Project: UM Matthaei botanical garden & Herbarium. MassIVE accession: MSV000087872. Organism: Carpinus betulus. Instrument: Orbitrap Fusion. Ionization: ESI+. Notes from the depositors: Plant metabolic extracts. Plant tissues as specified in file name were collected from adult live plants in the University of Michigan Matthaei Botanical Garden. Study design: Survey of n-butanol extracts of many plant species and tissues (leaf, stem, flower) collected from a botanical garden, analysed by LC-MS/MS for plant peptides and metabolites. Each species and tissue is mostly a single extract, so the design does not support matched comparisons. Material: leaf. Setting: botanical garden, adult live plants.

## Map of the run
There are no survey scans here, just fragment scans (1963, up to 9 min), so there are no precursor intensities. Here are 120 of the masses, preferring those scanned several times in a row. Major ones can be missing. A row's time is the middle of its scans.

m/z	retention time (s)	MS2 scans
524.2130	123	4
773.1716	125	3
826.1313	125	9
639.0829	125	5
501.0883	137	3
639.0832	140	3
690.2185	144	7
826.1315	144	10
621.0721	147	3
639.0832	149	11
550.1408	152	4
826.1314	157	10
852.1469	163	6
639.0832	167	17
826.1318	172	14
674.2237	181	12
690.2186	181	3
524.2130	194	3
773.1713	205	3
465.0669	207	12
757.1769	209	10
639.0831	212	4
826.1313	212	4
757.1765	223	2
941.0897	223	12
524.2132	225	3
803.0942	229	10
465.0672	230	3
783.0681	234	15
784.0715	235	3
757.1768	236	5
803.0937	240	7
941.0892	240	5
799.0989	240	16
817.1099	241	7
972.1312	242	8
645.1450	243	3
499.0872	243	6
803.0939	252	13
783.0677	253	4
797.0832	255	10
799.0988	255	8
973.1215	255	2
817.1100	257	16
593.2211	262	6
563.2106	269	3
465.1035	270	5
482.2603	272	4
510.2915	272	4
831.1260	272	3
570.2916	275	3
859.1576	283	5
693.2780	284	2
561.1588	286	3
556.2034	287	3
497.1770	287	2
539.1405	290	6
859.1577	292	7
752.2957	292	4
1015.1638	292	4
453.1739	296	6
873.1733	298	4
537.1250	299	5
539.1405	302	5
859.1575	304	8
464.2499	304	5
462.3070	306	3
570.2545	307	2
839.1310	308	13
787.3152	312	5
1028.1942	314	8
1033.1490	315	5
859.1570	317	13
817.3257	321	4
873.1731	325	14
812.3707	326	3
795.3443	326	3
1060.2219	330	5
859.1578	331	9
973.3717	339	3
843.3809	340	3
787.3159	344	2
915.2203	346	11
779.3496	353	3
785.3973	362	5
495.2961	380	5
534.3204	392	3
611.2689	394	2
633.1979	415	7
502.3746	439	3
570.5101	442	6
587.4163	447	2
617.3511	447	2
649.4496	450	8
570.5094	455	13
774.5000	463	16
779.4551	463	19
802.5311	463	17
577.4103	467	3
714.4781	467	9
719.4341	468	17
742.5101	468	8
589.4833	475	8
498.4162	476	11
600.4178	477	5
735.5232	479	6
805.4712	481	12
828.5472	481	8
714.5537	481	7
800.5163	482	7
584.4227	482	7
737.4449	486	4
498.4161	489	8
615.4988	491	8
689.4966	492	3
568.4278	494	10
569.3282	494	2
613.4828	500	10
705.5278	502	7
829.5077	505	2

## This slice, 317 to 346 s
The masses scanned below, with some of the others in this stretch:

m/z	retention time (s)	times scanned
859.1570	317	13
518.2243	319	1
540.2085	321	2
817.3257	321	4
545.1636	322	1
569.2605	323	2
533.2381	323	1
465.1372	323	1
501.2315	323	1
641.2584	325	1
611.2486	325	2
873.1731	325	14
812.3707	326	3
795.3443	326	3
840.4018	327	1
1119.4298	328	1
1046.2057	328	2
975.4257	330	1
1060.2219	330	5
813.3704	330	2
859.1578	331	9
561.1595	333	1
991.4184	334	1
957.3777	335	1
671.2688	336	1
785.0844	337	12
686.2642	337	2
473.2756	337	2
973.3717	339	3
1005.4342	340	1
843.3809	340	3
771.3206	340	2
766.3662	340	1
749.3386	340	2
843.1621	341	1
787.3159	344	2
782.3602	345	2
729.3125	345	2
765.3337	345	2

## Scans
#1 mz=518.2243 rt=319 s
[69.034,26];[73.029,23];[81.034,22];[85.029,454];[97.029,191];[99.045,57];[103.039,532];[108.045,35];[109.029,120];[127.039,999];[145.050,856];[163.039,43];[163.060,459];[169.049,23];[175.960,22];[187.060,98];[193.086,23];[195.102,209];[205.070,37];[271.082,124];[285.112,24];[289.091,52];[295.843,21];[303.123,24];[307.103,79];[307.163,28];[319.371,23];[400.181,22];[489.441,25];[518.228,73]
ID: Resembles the [M+NH4]+ spectrum of 2-(hydroxymethyl)-6-[[3,4,5-trihydroxy-6-(4-prop-2-enylphenoxy)oxan-2-yl]methoxy]oxane-3,4,5-triol (C=CCc1ccc(OC2OC(COC3OC(CO)C(O)C(O)C3O)C(O)C(O)C2O)cc1, m/z 476.2126); the precursor differs by +C2H2O. That gives C23H32O12 ([M+NH4]+). Treat the relationship as a lead only.
Peaks: m/z 69.034 C4H5O+; m/z 73.029 C3H5O2+; m/z 81.034 C5H5O+; m/z 85.029 C4H5O2+; m/z 97.029 C5H5O2+; m/z 99.045 C5H7O2+; m/z 103.039 C4H7O3+; m/z 109.029 C6H5O2+; m/z 145.050 C6H9O4+; m/z 163.060 C6H11O5+; m/z 169.049 C8H9O4+; m/z 187.060 C8H11O5+; m/z 205.070 C8H13O6+; m/z 271.082 C12H15O7+; m/z 518.228 C23H36NO12+ (precursor)

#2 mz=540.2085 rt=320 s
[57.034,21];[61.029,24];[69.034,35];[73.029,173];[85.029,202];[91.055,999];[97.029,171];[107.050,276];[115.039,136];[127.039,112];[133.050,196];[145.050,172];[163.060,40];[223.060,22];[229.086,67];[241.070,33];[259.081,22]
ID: Likely formula C25H30O12 ([M+NH4]+, ion C25H34NO12+).
Peaks: m/z 73.029 C3H5O2+; m/z 85.029 C4H5O2+; m/z 91.055 C7H7+; m/z 97.029 C5H5O2+; m/z 107.050 C7H7O+; m/z 115.039 C5H7O3+; m/z 133.050 C5H9O4+; m/z 145.050 C6H9O4+; m/z 229.086 C14H13O3+

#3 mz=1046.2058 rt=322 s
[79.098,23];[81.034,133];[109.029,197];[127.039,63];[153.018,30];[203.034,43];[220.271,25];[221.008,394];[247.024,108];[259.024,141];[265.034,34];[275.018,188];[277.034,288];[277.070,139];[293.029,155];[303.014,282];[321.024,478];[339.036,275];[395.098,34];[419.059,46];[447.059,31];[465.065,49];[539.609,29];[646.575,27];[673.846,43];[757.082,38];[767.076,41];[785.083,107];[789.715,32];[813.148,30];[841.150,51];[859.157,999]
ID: Ion formula probably C45H44NO28+. This ion alone may not settle the call.
Peaks: m/z 81.034 C5H5O+; m/z 109.029 C6H5O2+; m/z 203.034 C11H7O4+; m/z 247.024 C12H7O6+; m/z 259.024 C13H7O6+; m/z 275.018 C13H7O7+; m/z 277.034 C13H9O7+; m/z 277.070 C14H13O6+; m/z 293.029 C13H9O8+; m/z 321.024 C14H9O9+; m/z 339.036 C14H11O10+; m/z 465.065 C20H17O13+; m/z 785.083 C34H25O22+; m/z 859.157 C38H35O23+

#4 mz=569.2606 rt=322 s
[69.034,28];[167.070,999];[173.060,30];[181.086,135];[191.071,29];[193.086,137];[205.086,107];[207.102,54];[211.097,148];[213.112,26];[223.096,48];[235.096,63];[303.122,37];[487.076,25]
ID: Ion formula C28H41O12+; adduct and structure open.
Peaks: m/z 167.070 C9H11O3+; m/z 181.086 C10H13O3+; m/z 193.086 C11H13O3+; m/z 205.086 C12H13O3+; m/z 207.102 C12H15O3+; m/z 211.097 C11H15O4+; m/z 223.096 C12H15O4+; m/z 235.096 C13H15O4+

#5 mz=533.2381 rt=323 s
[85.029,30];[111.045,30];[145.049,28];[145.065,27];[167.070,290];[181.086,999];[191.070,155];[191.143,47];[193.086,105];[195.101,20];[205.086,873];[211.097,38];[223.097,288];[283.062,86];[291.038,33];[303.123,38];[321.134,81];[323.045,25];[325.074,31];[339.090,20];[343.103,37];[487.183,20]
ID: Ion formula C28H37O10+; adduct and structure open.
Peaks: m/z 167.070 C9H11O3+; m/z 181.086 C10H13O3+; m/z 191.070 C11H11O3+; m/z 191.143 C13H19O+; m/z 193.086 C11H13O3+; m/z 205.086 C12H13O3+; m/z 223.097 C12H15O4+; m/z 321.134 C17H21O6+

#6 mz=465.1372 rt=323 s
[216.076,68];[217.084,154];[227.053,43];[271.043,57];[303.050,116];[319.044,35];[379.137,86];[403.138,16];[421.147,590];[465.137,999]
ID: Likely formula C20H26O11 ([M+Na]+, ion C20H26NaO11+).
Structure candidates for C20H26O11 [M+Na]+, most likely first: CC=Cc1cc(OC)c(OC2OC(COC(=O)CC(=O)O)C(O)C(O)C2O)c(OC)c1 (in silico) 0.18; not listed 0.82
Peaks: m/z 216.076 C11H13NaO3+•; m/z 217.084 C11H14NaO3+; m/z 227.053 C8H12NaO6+; m/z 271.043 C9H12NaO8+; m/z 379.137 C17H24NaO8+ (C3H2O3 lost); m/z 421.147 C19H26NaO9+ (CO2 lost); m/z 465.137 C20H26NaO11+ (precursor)

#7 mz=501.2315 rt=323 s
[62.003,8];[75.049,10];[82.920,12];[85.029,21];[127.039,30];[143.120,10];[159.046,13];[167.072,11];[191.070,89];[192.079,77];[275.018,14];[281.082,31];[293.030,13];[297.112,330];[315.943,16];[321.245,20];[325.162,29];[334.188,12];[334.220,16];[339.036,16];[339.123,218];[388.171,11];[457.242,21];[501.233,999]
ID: Ion formula probably C24H37O11+. This scan alone may not settle the call.

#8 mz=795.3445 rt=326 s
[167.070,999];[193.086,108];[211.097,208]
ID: Ion formula probably C39H55O17+.
Peaks: m/z 167.070 C9H11O3+; m/z 193.086 C11H13O3+; m/z 211.097 C11H15O4+

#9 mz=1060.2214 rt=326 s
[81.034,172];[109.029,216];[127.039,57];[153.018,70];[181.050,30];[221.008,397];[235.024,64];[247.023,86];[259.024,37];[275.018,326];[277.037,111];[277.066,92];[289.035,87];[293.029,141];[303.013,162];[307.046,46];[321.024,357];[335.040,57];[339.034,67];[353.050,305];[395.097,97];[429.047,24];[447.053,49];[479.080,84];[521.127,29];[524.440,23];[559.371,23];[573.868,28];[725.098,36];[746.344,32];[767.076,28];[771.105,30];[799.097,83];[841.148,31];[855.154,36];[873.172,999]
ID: Ion formula probably C46H46NO28+.
Peaks: m/z 81.034 C5H5O+; m/z 109.029 C6H5O2+; m/z 153.018 C7H5O4+; m/z 235.024 C11H7O6+; m/z 247.023 C12H7O6+; m/z 275.018 C13H7O7+; m/z 289.035 C14H9O7+; m/z 293.029 C13H9O8+; m/z 307.046 C14H11O8+; m/z 321.024 C14H9O9+; m/z 335.040 C15H11O9+; m/z 339.034 C14H11O10+; m/z 353.050 C15H13O10+; m/z 395.097 C18H19O10+; m/z 479.080 C21H19O13+; m/z 799.097 C35H27O22+; m/z 873.172 C39H37O23+

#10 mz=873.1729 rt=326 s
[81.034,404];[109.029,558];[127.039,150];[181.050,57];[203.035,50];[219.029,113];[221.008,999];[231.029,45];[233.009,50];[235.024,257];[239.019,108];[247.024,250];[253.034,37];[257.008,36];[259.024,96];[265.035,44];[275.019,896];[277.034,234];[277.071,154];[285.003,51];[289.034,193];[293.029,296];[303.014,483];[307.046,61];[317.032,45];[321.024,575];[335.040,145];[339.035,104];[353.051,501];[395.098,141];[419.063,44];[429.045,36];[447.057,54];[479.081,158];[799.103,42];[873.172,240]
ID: By mass alone: 109.029 C6H5O2+, 81.034 C5H5O+. Formula: undetermined. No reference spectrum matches.

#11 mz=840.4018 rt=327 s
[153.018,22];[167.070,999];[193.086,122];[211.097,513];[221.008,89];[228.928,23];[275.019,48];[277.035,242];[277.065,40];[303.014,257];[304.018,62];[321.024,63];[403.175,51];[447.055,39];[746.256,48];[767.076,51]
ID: Ion formula probably C39H63NNaO17+. This ion alone may not settle the call.
Peaks: m/z 167.070 C9H11O3+; m/z 193.086 C11H13O3+; m/z 211.097 C11H15O4+; m/z 275.019 C13H7O7+; m/z 277.035 C13H9O7+; m/z 321.024 C14H9O9+

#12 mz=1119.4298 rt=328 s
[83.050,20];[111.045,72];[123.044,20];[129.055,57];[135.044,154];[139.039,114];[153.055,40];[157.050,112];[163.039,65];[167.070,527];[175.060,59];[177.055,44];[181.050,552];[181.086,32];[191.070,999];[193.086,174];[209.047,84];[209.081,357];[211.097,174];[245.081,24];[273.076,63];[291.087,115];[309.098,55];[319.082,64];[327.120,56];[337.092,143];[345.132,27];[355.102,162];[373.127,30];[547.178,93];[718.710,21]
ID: By mass alone: 129.055 C6H9O3+, 111.045 C6H7O2+. Formula: undetermined. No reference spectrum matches.

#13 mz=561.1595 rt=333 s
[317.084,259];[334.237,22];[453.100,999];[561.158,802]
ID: Ion formula probably C25H30NaO13+. This scan alone may not settle the call.
Structure candidates for C25H30O13 [M+Na]+, most likely first: O=C(OCc1ccccc1)c1ccc(OC2OC(COC3OCC(O)C(O)C3O)C(O)C(O)C2O)cc1O 0.08; O=C(OCc1ccccc1)c1c(O)cccc1OC1OC(CO)C(O)C(O)C1OC1OCC(O)(CO)C1O 0.03; not listed 0.89
Peaks: m/z 317.084 C11H18NaO9+; m/z 453.100 C18H22NaO12+; m/z 561.158 C25H30NaO13+ (precursor)

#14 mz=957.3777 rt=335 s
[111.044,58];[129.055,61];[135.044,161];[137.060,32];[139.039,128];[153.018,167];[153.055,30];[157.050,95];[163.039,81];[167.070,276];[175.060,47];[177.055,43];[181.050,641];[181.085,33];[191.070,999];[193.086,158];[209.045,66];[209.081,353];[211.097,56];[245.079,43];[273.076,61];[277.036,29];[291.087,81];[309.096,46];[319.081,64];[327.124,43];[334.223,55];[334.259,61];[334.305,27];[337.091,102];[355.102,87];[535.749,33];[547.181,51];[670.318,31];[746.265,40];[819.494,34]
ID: By mass alone: 129.055 C6H9O3+, 111.044 C6H7O2+. Formula: undetermined. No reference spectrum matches.

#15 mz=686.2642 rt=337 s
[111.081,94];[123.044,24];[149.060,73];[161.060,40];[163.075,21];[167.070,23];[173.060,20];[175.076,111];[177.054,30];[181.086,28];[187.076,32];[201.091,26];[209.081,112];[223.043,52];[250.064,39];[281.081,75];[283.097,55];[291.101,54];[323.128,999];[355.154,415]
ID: Ion formula probably C31H44NO16+.
Peaks: m/z 111.081 C7H11O+; m/z 149.060 C9H9O2+; m/z 175.076 C11H11O2+; m/z 209.081 C11H13O4+; m/z 281.081 C17H13O4+; m/z 283.097 C17H15O4+; m/z 291.101 C19H15O3+; m/z 323.128 C20H19O4+; m/z 355.154 C21H23O5+

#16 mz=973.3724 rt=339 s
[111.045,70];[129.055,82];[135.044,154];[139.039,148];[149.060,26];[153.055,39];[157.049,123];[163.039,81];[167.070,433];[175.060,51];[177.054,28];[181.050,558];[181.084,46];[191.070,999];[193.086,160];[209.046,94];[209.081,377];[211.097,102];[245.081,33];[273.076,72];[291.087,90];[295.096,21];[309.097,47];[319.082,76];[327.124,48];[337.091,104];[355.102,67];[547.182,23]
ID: By mass alone: 139.039 C7H7O3+, 129.055 C6H9O3+, 111.045 C6H7O2+. Formula: undetermined. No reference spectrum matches.

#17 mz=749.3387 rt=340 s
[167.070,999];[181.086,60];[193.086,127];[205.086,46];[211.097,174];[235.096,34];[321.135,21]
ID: Ranked ion formulas (unconfirmed): C38H53O15+ 0.82. The first would be C38H52O15 as [M+H]+. Under C38H53O15+: assigned ions: 211.097 C11H15O4+, 205.086 C12H13O3+, 193.086 C11H13O3+, 181.086 C10H13O3+, 167.070 C9H11O3+. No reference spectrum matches.

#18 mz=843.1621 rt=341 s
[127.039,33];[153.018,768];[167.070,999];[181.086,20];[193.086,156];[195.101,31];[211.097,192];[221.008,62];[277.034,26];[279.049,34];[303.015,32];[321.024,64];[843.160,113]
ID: Ion formula probably C38H35O22+. This scan alone may not settle the call.
Peaks: m/z 153.018 C7H5O4+; m/z 167.070 C9H11O3+; m/z 193.086 C11H13O3+; m/z 211.097 C11H15O4+; m/z 321.024 C14H9O9+; m/z 843.160 C38H35O22+ (precursor)

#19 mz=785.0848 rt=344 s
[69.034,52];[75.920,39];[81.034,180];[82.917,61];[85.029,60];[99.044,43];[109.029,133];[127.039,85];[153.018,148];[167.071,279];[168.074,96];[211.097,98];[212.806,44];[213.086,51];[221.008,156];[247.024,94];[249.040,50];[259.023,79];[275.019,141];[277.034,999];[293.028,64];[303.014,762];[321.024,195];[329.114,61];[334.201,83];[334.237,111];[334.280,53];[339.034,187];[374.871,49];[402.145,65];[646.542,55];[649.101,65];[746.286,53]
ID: Likely formula C34H24O22 ([M+H]+, ion C34H25O22+).
Peaks: m/z 69.034 C4H5O+; m/z 81.034 C5H5O+; m/z 85.029 C4H5O2+; m/z 99.044 C5H7O2+; m/z 109.029 C6H5O2+; m/z 153.018 C7H5O4+; m/z 167.071 C9H11O3+; m/z 247.024 C12H7O6+; m/z 249.040 C12H9O6+; m/z 259.023 C13H7O6+; m/z 275.019 C13H7O7+; m/z 277.034 C13H9O7+; m/z 293.028 C13H9O8+; m/z 321.024 C14H9O9+; m/z 339.034 C14H11O10+

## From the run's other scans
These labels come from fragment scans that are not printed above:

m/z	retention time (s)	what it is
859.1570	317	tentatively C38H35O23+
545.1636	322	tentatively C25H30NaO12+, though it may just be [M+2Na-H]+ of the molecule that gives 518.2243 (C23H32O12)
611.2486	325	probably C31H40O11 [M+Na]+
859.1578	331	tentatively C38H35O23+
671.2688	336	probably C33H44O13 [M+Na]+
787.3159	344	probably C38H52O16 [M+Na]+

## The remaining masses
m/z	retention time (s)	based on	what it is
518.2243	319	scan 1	probably C23H32O12 [M+NH4]+
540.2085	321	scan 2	probably C25H30O12 [M+NH4]+
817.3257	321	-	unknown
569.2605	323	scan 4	C28H41O12+
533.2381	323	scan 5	C28H37O10+
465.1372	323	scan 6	probably C20H26O11 [M+Na]+
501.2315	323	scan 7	tentatively C24H37O11+
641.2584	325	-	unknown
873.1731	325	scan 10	unknown
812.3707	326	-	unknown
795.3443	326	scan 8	tentatively C39H55O17+
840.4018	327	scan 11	tentatively C39H63NNaO17+
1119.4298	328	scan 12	unknown
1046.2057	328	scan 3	tentatively C45H44NO28+
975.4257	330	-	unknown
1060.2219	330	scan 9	tentatively C46H46NO28+
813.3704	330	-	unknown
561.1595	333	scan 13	tentatively C25H30NaO13+
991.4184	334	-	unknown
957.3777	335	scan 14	unknown
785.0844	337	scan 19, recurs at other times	probably C34H24O22 [M+H]+ (perhaps background, or a peak's tail)
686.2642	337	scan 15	tentatively C31H44NO16+
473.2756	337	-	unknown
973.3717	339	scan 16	unknown
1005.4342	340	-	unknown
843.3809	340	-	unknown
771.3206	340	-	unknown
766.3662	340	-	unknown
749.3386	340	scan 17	unknown
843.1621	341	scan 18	tentatively C38H35O22+
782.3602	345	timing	probably [M+NH4]+ of the molecule that gives 787.3159 (C38H52O16)
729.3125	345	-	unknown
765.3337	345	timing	probably [M+H]+ of the molecule that gives 787.3159 (C38H52O16)

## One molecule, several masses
- At 344 s, 3 masses probably come from one molecule, C38H52O16: 787.3159 [M+Na]+, 765.3337 [M+H]+ and 782.3602 [M+NH4]+.